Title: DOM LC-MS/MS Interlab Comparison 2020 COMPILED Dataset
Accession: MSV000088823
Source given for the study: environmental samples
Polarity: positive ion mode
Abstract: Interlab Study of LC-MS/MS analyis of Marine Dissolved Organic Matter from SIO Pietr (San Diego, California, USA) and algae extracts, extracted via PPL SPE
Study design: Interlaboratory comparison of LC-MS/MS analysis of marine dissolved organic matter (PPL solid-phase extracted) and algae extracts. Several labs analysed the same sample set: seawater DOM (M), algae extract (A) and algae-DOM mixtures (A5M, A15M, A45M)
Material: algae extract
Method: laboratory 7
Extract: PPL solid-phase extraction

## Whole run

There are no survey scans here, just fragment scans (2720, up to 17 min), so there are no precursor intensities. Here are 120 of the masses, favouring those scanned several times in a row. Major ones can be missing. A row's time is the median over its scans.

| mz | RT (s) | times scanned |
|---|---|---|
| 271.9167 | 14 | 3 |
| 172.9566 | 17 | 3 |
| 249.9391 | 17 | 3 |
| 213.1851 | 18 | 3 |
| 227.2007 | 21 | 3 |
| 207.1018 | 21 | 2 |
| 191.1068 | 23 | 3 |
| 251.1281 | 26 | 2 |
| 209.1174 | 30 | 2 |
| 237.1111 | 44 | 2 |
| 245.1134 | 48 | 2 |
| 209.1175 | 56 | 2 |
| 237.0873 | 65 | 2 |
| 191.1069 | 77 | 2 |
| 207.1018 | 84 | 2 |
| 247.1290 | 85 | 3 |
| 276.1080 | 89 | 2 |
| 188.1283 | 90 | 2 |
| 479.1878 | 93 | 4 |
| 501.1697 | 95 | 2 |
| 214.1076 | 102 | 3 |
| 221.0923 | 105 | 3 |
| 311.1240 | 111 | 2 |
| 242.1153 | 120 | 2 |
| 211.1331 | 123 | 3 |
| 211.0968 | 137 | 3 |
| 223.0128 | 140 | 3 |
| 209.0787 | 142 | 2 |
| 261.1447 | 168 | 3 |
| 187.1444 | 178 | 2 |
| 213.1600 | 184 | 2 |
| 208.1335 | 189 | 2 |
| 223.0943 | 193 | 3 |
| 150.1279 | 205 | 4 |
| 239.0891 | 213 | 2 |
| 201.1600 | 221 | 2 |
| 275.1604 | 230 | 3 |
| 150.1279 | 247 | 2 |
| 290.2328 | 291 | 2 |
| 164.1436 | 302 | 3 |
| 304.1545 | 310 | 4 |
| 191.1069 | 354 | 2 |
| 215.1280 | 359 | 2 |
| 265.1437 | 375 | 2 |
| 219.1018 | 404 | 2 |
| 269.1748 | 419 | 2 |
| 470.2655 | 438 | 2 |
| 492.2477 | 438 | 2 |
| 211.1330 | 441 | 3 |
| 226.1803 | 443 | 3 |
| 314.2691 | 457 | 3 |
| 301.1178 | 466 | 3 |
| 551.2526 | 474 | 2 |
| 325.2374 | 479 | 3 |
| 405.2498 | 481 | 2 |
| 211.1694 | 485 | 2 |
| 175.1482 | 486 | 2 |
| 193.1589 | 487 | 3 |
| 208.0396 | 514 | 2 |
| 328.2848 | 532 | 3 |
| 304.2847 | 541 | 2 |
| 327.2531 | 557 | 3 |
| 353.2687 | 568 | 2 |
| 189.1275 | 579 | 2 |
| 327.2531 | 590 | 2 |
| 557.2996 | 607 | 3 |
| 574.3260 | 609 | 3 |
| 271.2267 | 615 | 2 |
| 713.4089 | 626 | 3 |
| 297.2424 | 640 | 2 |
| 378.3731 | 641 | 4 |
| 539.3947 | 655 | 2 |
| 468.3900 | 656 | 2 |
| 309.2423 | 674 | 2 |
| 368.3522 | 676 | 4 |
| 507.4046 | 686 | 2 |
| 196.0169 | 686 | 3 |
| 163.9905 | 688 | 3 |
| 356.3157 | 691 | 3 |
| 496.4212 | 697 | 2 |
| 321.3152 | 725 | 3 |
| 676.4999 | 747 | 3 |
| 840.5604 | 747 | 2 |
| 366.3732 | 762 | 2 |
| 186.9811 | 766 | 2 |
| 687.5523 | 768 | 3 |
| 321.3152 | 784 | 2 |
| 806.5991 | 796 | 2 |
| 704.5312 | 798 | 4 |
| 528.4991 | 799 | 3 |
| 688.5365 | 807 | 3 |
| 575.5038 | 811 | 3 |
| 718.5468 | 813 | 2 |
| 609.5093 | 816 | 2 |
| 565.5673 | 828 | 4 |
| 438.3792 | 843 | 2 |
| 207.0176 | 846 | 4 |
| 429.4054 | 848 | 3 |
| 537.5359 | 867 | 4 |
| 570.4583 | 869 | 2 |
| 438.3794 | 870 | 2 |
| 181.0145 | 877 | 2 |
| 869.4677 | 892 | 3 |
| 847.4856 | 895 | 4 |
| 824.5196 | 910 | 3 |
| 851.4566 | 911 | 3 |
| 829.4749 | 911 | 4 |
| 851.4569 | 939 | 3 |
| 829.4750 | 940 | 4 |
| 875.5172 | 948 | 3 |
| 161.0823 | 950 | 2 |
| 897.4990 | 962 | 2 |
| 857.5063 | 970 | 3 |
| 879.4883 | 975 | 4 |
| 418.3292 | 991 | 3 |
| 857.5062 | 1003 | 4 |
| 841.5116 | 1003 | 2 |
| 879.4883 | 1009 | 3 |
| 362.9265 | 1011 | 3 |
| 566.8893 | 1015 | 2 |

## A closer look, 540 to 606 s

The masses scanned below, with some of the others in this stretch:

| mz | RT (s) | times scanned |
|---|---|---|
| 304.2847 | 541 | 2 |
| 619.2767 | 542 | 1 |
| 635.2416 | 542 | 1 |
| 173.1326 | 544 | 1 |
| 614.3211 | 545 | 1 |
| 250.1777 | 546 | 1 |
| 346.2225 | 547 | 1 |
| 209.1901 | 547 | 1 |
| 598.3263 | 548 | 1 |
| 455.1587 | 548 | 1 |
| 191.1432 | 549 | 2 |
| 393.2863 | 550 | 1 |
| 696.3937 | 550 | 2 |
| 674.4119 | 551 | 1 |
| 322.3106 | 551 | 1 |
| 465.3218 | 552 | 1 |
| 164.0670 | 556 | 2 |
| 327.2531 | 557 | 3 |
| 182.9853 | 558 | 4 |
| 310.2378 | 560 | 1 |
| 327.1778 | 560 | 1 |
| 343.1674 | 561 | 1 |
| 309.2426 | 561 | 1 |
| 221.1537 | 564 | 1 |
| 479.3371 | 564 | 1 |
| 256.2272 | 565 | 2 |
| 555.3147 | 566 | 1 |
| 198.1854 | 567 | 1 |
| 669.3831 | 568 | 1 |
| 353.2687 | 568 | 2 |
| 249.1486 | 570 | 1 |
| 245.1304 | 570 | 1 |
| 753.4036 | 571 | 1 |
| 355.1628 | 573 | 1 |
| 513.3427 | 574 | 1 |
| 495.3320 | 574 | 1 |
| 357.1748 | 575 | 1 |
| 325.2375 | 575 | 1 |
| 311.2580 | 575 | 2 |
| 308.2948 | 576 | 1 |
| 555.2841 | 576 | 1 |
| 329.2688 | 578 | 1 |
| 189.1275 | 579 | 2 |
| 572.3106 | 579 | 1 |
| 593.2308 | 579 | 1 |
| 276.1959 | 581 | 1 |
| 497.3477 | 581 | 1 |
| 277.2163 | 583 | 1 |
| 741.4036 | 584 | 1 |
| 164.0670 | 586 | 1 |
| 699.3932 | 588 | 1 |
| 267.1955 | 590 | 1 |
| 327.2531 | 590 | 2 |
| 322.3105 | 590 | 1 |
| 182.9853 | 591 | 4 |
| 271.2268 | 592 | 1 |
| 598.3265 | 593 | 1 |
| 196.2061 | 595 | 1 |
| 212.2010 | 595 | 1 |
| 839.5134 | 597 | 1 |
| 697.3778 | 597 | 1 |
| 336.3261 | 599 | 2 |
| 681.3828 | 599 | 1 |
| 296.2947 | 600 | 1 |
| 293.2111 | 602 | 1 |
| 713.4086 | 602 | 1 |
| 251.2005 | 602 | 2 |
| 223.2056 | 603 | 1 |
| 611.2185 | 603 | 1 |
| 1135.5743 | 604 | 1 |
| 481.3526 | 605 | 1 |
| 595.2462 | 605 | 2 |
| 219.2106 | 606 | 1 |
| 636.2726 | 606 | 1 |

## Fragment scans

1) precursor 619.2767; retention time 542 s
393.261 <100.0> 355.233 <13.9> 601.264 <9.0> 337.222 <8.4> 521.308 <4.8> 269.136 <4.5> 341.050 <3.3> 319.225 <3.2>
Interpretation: Likely formula C27H48O12S ([M+Na]+, ion C27H48NaO12S+). Another ion of the same compound would help confirm this. Estimated probability 0.73.
Peak formulas, by exact mass:
  337.222 = C16H33O7+
  355.233 = C16H35O8+

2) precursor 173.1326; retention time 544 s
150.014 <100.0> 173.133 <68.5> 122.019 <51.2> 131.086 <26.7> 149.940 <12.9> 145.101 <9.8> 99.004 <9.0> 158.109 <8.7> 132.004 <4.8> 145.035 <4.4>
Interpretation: Ion formula C13H17+; adduct and structure open. This scan alone may not settle the call. Much of the strong signal is not assigned to this ion.

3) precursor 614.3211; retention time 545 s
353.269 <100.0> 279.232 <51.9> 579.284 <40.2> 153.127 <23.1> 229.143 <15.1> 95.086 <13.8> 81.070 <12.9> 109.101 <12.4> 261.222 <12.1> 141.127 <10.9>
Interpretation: Elutes with scan 1, and the two masses fit one molecule, C27H48O12S, as [M+Na]+ there and [M+NH4]+ here. So this ion is probably C27H52NO12S+.
Peak formulas, by exact mass:
  81.070 = C6H9+
  95.086 = C7H11+
  109.101 = C8H13+
  141.127 = C9H17O+
  153.127 = C10H17O+
  229.143 = C12H21O4+
  261.222 = C18H29O+
  279.232 = C18H31O2+
  353.269 = C21H37O4+
  579.284 = C27H47O11S+ (loss of H2O + NH3)

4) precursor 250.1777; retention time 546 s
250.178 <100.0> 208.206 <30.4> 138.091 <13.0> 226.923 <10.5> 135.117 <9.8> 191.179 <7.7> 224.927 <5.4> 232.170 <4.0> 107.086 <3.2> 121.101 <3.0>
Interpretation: Ion formula C13H25NNaO2+; adduct and structure open. Another ion of the same compound would help confirm this.

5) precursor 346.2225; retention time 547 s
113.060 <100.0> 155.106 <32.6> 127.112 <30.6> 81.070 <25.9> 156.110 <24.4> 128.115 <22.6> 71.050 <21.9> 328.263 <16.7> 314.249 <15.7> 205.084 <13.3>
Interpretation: Best ion formula, uncertain: C17H32NO6+. Estimated probability 0.84.
Possible structures for C17H28O6 [M+NH4]+ (probability):
  C=CC(=O)OCCCOCC(C)(C)COCCCOC(=O)C=C 0.24
  something else 0.76
Peak formulas, by exact mass:
  71.050 = C4H7O+
  81.070 = C6H9+
  113.060 = C6H9O2+
  127.112 = C8H15O+
  155.106 = C9H15O2+ (loss of C8H17NO4)

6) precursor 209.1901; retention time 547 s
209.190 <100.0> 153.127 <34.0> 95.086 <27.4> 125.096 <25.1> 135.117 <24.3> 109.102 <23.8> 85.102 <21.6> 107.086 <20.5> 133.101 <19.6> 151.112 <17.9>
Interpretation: Ion formula C14H25O+; adduct and structure open. Estimated probability 1.00.
Peak formulas, by exact mass:
  85.102 = C6H13+ (loss of C8H12O)
  95.086 = C7H11+ (loss of C7H14O)
  107.086 = C8H11+ (loss of C6H14O)
  109.102 = C8H13+ (loss of C6H12O)
  125.096 = C8H13O+ (loss of C6H12)
  135.117 = C10H15+ (loss of C4H10O)
  151.112 = C10H15O+ (loss of C4H10)
  153.127 = C10H17O+ (loss of C4H8)
  209.190 = C14H25O+ (precursor)

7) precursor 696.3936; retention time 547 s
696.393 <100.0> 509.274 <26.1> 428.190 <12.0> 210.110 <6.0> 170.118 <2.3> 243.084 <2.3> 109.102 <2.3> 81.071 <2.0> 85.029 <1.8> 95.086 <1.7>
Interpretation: Low-mass fragments fit 170.118 C9H16NO2+, 109.102 C8H13+, 95.086 C7H11+, 85.029 C4H5O2+, 81.071 C6H9+. Ranked ion formulas (unconfirmed): C34H59NNaO12+, score 0.27; C40H58NO7S+, score 0.13.

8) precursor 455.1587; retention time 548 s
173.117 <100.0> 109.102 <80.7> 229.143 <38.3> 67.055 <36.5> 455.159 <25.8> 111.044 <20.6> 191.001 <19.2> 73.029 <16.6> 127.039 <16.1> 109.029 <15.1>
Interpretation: Low-mass fragments fit 173.117 C9H17O3+, 127.039 C6H7O3+, 111.044 C6H7O2+, 109.102 C8H13+, 109.029 C6H5O2+, 73.029 C3H5O2+, 67.055 C5H7+. Ranked ion formulas (unconfirmed): C20H28N2O8P+, score 0.42.

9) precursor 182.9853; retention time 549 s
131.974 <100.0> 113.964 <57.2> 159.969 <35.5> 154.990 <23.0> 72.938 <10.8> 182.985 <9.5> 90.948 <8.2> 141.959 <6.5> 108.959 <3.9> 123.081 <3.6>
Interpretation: Likely inorganic or metal-containing ion. This scan alone may not settle the call. Estimated probability 0.78.

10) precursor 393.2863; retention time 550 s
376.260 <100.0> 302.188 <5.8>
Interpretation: [M+NH4]+ of C21H33N3O3; best candidate, uncertain: CC(C)(C)C(=O)Nc1cc(NC(=O)C(C)(C)C)cc(NC(=O)C(C)(C)C)c1. Estimated probability 0.62. Likely class: Benzene and substituted derivatives.
Possible structures for C21H33N3O3 [M+NH4]+ (probability):
  CC(C)(C)C(=O)Nc1cc(NC(=O)C(C)(C)C)cc(NC(=O)C(C)(C)C)c1 0.62
  N-[3,5-bis(2-methylbutanoylamino)phenyl]-2-methylbutanamide, CCC(C)C(=O)Nc1cc(NC(=O)C(C)CC)cc(NC(=O)C(C)CC)c1 0.05
  something else 0.33
Peak formulas, by exact mass:
  376.260 = C21H34N3O3+ (loss of NH3)

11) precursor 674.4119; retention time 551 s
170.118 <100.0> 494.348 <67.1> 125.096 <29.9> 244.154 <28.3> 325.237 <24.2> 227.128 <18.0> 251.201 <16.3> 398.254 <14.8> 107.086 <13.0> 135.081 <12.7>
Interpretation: Best ion formula, uncertain: C34H60NO12+. Estimated probability 0.59.
Peak formulas, by exact mass:
  107.086 = C8H11+
  125.096 = C8H13O+
  135.081 = C9H11O+
  170.118 = C9H16NO2+
  227.128 = C12H19O4+
  244.154 = C12H22NO4+
  251.201 = C16H27O2+
  325.237 = C19H33O4+
  398.254 = C21H36NO6+
  494.348 = C28H48NO6+ (loss of C6H12O6)

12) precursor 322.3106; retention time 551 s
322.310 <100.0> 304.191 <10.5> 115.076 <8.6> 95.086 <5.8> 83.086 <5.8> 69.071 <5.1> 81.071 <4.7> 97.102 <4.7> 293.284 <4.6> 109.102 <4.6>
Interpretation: Best ion formula, uncertain: C21H40NO+. Another ion of the same compound would help confirm this. Estimated probability 0.74.
Peak formulas, by exact mass:
  69.071 = C5H9+
  81.071 = C6H9+
  83.086 = C6H11+
  95.086 = C7H11+
  97.102 = C7H13+
  109.102 = C8H13+
  293.284 = C20H37O+ (loss of CH3N)
  322.310 = C21H40NO+ (precursor)

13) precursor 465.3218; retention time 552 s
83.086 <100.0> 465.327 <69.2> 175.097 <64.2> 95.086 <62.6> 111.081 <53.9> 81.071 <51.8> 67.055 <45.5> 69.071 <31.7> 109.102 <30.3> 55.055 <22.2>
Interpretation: Ranked ion formulas (unconfirmed): C27H45O6+, score 0.56. Under C27H45O6+: fragments: 175.097 C8H15O4+, 111.081 C7H11O+, 109.102 C8H13+, 95.086 C7H11+, 83.086 C6H11+, 81.071 C6H9+, 69.071 C5H9+, 67.055 C5H7+, 55.055 C4H7+.

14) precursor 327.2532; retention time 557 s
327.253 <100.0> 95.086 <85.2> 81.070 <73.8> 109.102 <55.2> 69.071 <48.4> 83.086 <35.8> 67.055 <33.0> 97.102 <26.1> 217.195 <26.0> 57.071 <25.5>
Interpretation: Ion formula C19H35O4+; adduct and structure open. Estimated probability 1.00.
Peak formulas, by exact mass:
  57.071 = C4H9+
  67.055 = C5H7+
  69.071 = C5H9+
  81.070 = C6H9+
  83.086 = C6H11+
  95.086 = C7H11+
  97.102 = C7H13+
  109.102 = C8H13+
  217.195 = C16H25+
  327.253 = C19H35O4+ (precursor)

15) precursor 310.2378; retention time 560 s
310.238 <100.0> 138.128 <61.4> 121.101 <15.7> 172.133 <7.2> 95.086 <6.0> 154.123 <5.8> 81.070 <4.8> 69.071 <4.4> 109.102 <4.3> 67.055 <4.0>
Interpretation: Ion formula C18H32NO3+; adduct and structure open. Estimated probability 0.99.
Peak formulas, by exact mass:
  67.055 = C5H7+
  69.071 = C5H9+
  81.070 = C6H9+
  95.086 = C7H11+
  109.102 = C8H13+
  121.101 = C9H13+ (loss of C9H19NO3)
  138.128 = C9H16N+ (loss of C9H16O3)
  154.123 = C9H16NO+ (loss of C9H16O2)
  172.133 = C9H18NO2+ (loss of C9H14O)
  310.238 = C18H32NO3+ (precursor)

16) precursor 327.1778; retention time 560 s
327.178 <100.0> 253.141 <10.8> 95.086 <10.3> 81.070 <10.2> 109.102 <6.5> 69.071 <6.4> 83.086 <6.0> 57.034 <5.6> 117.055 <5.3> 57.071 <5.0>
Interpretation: Low-mass fragments fit 117.055 C5H9O3+, 109.102 C8H13+, 95.086 C7H11+, 83.086 C6H11+, 81.070 C6H9+, 69.071 C5H9+.

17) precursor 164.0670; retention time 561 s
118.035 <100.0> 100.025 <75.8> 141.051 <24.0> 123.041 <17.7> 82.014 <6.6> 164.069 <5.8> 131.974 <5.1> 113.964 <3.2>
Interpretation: Reads as magnesium adduct ion (MgC6H10N3O+). Estimated probability 0.65.

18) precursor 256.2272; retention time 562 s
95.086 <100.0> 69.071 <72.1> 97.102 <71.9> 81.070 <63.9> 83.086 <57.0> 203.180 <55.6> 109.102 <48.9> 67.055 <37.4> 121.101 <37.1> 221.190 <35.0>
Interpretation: Ion formula C15H30NO2+; adduct and structure open. Estimated probability 1.00.
Peak formulas, by exact mass:
  67.055 = C5H7+ (loss of C10H23NO2)
  69.071 = C5H9+ (loss of C10H21NO2)
  81.070 = C6H9+ (loss of C9H21NO2)
  83.086 = C6H11+ (loss of C9H19NO2)
  95.086 = C7H11+ (loss of C8H19NO2)
  97.102 = C7H13+ (loss of C8H17NO2)
  109.102 = C8H13+ (loss of C7H17NO2)
  121.101 = C9H13+
  203.180 = C15H23+ (loss of 2 H2O + NH3)
  221.190 = C15H25O+ (loss of H2O + NH3)

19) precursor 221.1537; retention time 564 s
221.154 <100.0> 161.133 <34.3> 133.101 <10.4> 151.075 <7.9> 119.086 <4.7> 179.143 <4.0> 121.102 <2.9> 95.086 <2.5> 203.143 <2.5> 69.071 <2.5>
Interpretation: Ion formula C14H21O2+; adduct and structure open. Estimated probability 0.99.
Peak formulas, by exact mass:
  69.071 = C5H9+ (loss of C9H12O2)
  95.086 = C7H11+ (loss of C7H10O2)
  119.086 = C9H11+ (loss of C5H10O2)
  121.102 = C9H13+ (loss of C5H8O2)
  133.101 = C10H13+ (loss of C4H8O2)
  151.075 = C9H11O2+ (loss of C5H10)
  161.133 = C12H17+ (loss of C2H4O2)
  179.143 = C12H19O+ (loss of C2H2O)
  203.143 = C14H19O+ (loss of H2O)
  221.154 = C14H21O2+ (precursor)

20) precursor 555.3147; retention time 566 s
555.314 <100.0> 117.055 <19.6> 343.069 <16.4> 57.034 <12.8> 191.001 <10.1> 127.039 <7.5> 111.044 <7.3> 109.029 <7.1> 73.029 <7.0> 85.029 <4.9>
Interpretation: Low-mass fragments fit 127.039 C6H7O3+, 117.055 C5H9O3+, 111.044 C6H7O2+, 109.029 C6H5O2+, 85.029 C4H5O2+, 73.029 C3H5O2+.

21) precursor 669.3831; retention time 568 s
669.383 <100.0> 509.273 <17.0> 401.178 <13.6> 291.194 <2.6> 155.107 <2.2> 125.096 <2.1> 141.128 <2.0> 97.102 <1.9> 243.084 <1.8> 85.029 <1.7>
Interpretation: Low-mass fragments fit 155.107 C9H15O2+, 141.128 C9H17O+, 125.096 C8H13O+, 97.102 C7H13+, 85.029 C4H5O2+. Ranked ion formulas (unconfirmed): C33H58NaO12+, score 0.10.

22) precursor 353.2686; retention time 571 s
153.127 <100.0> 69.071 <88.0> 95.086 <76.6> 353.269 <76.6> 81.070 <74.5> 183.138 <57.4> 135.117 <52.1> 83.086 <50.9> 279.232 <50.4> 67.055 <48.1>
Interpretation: Tentatively the lipid MG 18:2;O (C21H38O5, [M+H-H2O]+). Estimated probability 0.53.
Peak formulas, by exact mass:
  67.055 = C5H7+
  69.071 = C5H9+
  81.070 = C6H9+
  83.086 = C6H11+
  95.086 = C7H11+
  135.117 = C10H15+
  153.127 = C10H17O+
  183.138 = C11H19O2+ (loss of C10H18O2)
  353.269 = C21H37O4+ (precursor)

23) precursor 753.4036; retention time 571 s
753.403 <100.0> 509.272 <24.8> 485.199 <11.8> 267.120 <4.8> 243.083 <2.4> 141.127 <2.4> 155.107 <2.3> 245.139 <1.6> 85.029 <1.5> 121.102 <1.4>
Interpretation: Low-mass fragments fit 155.107 C9H15O2+, 141.127 C9H17O+, 121.102 C9H13+, 85.029 C4H5O2+.

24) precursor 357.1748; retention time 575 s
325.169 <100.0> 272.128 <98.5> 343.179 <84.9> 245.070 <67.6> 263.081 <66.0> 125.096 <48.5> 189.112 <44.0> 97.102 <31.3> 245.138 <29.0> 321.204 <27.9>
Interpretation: Low-mass fragments fit 125.096 C8H13O+, 97.102 C7H13+.

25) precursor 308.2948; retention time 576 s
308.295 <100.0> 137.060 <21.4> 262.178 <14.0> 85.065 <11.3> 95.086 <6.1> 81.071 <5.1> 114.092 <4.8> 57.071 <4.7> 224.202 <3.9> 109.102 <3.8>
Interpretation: Ion formula C20H38NO+; adduct and structure open. Possibly formed in the source. Estimated probability 0.91.
Peak formulas, by exact mass:
  57.071 = C4H9+
  81.071 = C6H9+
  85.065 = C5H9O+
  95.086 = C7H11+
  109.102 = C8H13+ (loss of C12H25NO)
  114.092 = C6H12NO+ (loss of C14H26)
  224.202 = C14H26NO+ (loss of C6H12)
  308.295 = C20H38NO+ (precursor)

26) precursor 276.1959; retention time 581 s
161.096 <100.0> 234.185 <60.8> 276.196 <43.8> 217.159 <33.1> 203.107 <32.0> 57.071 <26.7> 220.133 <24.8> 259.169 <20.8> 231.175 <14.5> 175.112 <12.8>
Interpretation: Likely formula C17H25NO2 ([M+H]+, ion C17H26NO2+). Estimated probability 0.75.
Peak formulas, by exact mass:
  57.071 = C4H9+
  161.096 = C11H13O+ (loss of C6H13NO)
  175.112 = C12H15O+ (loss of C5H11NO)
  203.107 = C13H15O2+ (loss of C4H11N)
  217.159 = C15H21O+ (loss of C2H5NO)
  220.133 = C13H18NO2+ (loss of C4H8)
  231.175 = C16H23O+ (loss of CH3NO)
  234.185 = C15H24NO+ (loss of C2H2O)
  259.169 = C17H23O2+ (loss of NH3)
  276.196 = C17H26NO2+ (precursor)

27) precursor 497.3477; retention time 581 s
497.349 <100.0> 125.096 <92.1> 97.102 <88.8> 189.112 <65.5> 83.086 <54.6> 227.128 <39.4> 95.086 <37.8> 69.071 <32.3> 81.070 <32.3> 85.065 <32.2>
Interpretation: Best ion formula, uncertain: C28H49O7+. Another ion of the same compound would help confirm this. Estimated probability 0.51.
Peak formulas, by exact mass:
  69.071 = C5H9+
  81.070 = C6H9+
  83.086 = C6H11+
  85.065 = C5H9O+
  95.086 = C7H11+
  97.102 = C7H13+
  125.096 = C8H13O+
  189.112 = C9H17O4+
  227.128 = C12H19O4+
  497.349 = C28H49O7+ (precursor)

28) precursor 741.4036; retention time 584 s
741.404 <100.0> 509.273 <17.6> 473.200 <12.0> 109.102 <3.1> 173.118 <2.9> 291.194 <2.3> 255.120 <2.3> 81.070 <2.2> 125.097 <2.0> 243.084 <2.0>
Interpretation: Low-mass fragments fit 173.118 C9H17O3+, 125.097 C8H13O+, 109.102 C8H13+, 81.070 C6H9+. Ranked ion formulas (unconfirmed): C36H62NaO14+, score 0.29.

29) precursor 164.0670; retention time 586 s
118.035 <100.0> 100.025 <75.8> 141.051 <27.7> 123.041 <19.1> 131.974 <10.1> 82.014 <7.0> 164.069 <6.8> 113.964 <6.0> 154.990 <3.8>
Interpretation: Reads as magnesium adduct ion (MgC6H10N3O+). Estimated probability 0.65.

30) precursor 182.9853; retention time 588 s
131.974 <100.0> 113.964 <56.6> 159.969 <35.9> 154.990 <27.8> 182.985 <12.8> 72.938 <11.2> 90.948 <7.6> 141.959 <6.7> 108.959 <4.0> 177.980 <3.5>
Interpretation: Likely inorganic or metal-containing ion. Estimated probability 0.80.

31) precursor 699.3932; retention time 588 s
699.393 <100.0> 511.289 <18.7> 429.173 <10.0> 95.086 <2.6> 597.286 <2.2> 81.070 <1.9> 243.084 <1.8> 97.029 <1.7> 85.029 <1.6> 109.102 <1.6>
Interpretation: Low-mass fragments fit 109.102 C8H13+, 97.029 C5H5O2+, 95.086 C7H11+, 85.029 C4H5O2+, 81.070 C6H9+.

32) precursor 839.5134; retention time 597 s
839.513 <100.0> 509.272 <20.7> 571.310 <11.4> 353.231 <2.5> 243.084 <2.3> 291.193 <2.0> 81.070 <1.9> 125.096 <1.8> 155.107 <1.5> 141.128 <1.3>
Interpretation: Low-mass fragments fit 141.128 C9H17O+, 125.096 C8H13O+, 81.070 C6H9+.

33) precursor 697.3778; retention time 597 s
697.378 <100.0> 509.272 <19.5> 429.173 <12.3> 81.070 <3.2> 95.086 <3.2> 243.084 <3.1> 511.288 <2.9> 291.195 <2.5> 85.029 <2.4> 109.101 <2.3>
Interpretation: Likely formula C34H58O13 ([M+Na]+, ion C34H58NaO13+). Estimated probability 0.71.
Peak formulas, by exact mass:
  81.070 = C6H9+
  85.029 = C4H5O2+
  95.086 = C7H11+
  109.101 = C8H13+
  243.084 = C9H16NaO6+
  291.195 = C16H28NaO3+
  509.272 = C25H42NaO9+ (loss of C9H16O4)
  511.288 = C25H44NaO9+ (loss of C9H14O4)
  697.378 = C34H58NaO13+ (precursor)

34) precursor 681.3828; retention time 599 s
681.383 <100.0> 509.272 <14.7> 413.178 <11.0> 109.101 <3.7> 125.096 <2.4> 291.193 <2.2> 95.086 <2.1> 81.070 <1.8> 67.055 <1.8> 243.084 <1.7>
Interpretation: Low-mass fragments fit 125.096 C8H13O+, 109.101 C8H13+, 95.086 C7H11+, 81.070 C6H9+, 67.055 C5H7+.

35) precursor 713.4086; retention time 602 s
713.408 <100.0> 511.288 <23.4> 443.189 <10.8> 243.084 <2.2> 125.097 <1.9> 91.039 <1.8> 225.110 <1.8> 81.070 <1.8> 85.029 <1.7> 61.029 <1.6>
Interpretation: Likely formula C35H62O13 ([M+Na]+, ion C35H62NaO13+). Estimated probability 0.82.
Peak formulas, by exact mass:
  61.029 = C2H5O2+
  81.070 = C6H9+
  85.029 = C4H5O2+
  91.039 = C3H7O3+
  125.097 = C8H13O+
  225.110 = C10H18NaO4+
  243.084 = C9H16NaO6+
  443.189 = C19H32NaO10+
  511.288 = C25H44NaO9+
  713.408 = C35H62NaO13+ (precursor)

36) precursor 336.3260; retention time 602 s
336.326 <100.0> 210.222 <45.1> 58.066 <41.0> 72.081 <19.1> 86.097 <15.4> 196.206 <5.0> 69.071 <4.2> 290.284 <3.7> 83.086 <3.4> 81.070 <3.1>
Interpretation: Best ion formula, uncertain: C22H42NO+. Estimated probability 0.89.
Peak formulas, by exact mass:
  58.066 = C3H8N+
  69.071 = C5H9+
  72.081 = C4H10N+
  81.070 = C6H9+
  83.086 = C6H11+
  86.097 = C5H12N+
  196.206 = C13H26N+ (loss of C9H16O)
  210.222 = C14H28N+ (loss of C8H14O)
  336.326 = C22H42NO+ (precursor)

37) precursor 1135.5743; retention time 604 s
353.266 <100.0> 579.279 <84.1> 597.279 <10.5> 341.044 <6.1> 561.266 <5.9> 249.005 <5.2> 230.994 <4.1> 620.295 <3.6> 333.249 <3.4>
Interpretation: Best ion formula, uncertain: C50H96NaO22S2+. Estimated probability 0.61.
Peak formulas, by exact mass:
  353.266 = C19H38NaO4+

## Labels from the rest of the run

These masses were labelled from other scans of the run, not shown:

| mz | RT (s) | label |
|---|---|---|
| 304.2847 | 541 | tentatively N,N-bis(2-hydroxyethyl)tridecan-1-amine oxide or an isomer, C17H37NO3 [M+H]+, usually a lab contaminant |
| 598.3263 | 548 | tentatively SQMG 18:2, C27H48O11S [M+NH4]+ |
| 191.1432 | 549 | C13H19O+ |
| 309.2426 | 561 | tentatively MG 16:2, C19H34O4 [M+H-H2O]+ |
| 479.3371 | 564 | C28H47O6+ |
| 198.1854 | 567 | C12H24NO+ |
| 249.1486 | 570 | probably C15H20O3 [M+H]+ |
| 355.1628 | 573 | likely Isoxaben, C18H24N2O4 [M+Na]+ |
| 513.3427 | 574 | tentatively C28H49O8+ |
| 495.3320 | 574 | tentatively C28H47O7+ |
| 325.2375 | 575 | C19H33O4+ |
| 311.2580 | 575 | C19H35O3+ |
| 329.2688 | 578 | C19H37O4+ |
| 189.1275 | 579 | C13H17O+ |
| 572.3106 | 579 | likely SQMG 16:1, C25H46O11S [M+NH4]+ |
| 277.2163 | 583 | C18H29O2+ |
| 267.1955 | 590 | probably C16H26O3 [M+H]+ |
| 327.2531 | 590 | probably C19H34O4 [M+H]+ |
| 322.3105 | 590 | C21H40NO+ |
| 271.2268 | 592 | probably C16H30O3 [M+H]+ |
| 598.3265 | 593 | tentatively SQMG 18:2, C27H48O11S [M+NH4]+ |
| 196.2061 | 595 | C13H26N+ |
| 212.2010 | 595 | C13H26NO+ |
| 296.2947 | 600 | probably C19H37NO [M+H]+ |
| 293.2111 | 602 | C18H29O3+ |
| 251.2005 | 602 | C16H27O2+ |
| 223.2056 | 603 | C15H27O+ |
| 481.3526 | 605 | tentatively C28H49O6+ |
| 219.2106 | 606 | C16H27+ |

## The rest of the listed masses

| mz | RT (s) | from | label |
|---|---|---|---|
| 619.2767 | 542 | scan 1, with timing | probably [M+Na]+ of the molecule that gives 614.3211 (C27H48O12S) |
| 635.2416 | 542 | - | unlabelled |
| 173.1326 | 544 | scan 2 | probably C13H17+ (the spectrum may be mixed) |
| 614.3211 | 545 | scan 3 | probably C27H48O12S [M+NH4]+ |
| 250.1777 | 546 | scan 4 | probably C13H25NNaO2+ |
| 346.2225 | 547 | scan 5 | tentatively C17H32NO6+ |
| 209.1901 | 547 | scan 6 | C14H25O+ |
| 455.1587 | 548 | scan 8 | unlabelled |
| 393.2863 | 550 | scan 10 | tentatively CC(C)(C)C(=O)Nc1cc(NC(=O)C(C)(C)C)cc(NC(=O)C(C)(C)C)c1, C21H33N3O3 [M+NH4]+, usually a lab contaminant |
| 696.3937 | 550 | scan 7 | unlabelled |
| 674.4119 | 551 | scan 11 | tentatively C34H60NO12+ |
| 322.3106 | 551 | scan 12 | tentatively C21H40NO+ |
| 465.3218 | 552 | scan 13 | unlabelled |
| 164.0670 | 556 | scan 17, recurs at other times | probably a magnesium adduct ion (perhaps background, or a peak's tail) |
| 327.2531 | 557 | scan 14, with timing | probably [M+H]+ of the molecule that gives 309.2426 (tentatively MG 16:2) |
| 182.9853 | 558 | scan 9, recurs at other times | probably an inorganic or metal-containing ion (perhaps background, or a peak's tail) |
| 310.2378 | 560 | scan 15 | C18H32NO3+ |
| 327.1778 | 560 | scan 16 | unlabelled |
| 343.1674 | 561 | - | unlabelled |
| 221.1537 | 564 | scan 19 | C14H21O2+ |
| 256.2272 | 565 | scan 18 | C15H30NO2+ |
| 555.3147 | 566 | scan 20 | unlabelled |
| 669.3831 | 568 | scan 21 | unlabelled |
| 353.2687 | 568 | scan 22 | tentatively MG 18:2;O, C21H38O5 [M+H-H2O]+ |
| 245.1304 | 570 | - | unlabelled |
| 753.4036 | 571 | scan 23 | unlabelled |
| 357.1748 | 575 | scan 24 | unlabelled |
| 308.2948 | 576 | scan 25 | probably C20H38NO+ |
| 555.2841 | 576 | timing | probably [M+H]+ of the molecule that gives 572.3106 (likely SQMG 16:1) |
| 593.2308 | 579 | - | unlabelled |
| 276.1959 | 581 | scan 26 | probably C17H25NO2 [M+H]+ |
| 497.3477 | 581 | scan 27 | tentatively C28H49O7+ |
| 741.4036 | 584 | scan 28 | unlabelled |
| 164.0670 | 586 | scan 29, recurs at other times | probably a magnesium adduct ion (perhaps background, or a peak's tail) |
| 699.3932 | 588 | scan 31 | unlabelled |
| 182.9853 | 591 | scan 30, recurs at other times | probably an inorganic or metal-containing ion (perhaps background, or a peak's tail) |
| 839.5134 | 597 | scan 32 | unlabelled |
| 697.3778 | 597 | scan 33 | probably C34H58O13 [M+Na]+ |
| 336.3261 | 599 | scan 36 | tentatively C22H42NO+ |
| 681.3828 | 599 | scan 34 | unlabelled |
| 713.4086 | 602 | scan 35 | probably C35H62O13 [M+Na]+ |
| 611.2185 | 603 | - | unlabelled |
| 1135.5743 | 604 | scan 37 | tentatively C50H96NaO22S2+ |
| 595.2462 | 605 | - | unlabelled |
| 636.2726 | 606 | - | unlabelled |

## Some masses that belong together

- At 545 s, 2 masses probably come from one molecule, C27H48O12S: 614.3211 [M+NH4]+ and 619.2767 [M+Na]+.
- At 561 s, 2 masses probably come from one molecule, tentatively MG 16:2 (C19H34O4): 309.2426 [M+H-H2O]+ and 327.2531 [M+H]+.
- At 579 s, 2 masses probably come from one molecule, likely SQMG 16:1 (C25H46O11S): 572.3106 [M+NH4]+ and 555.2841 [M+H]+.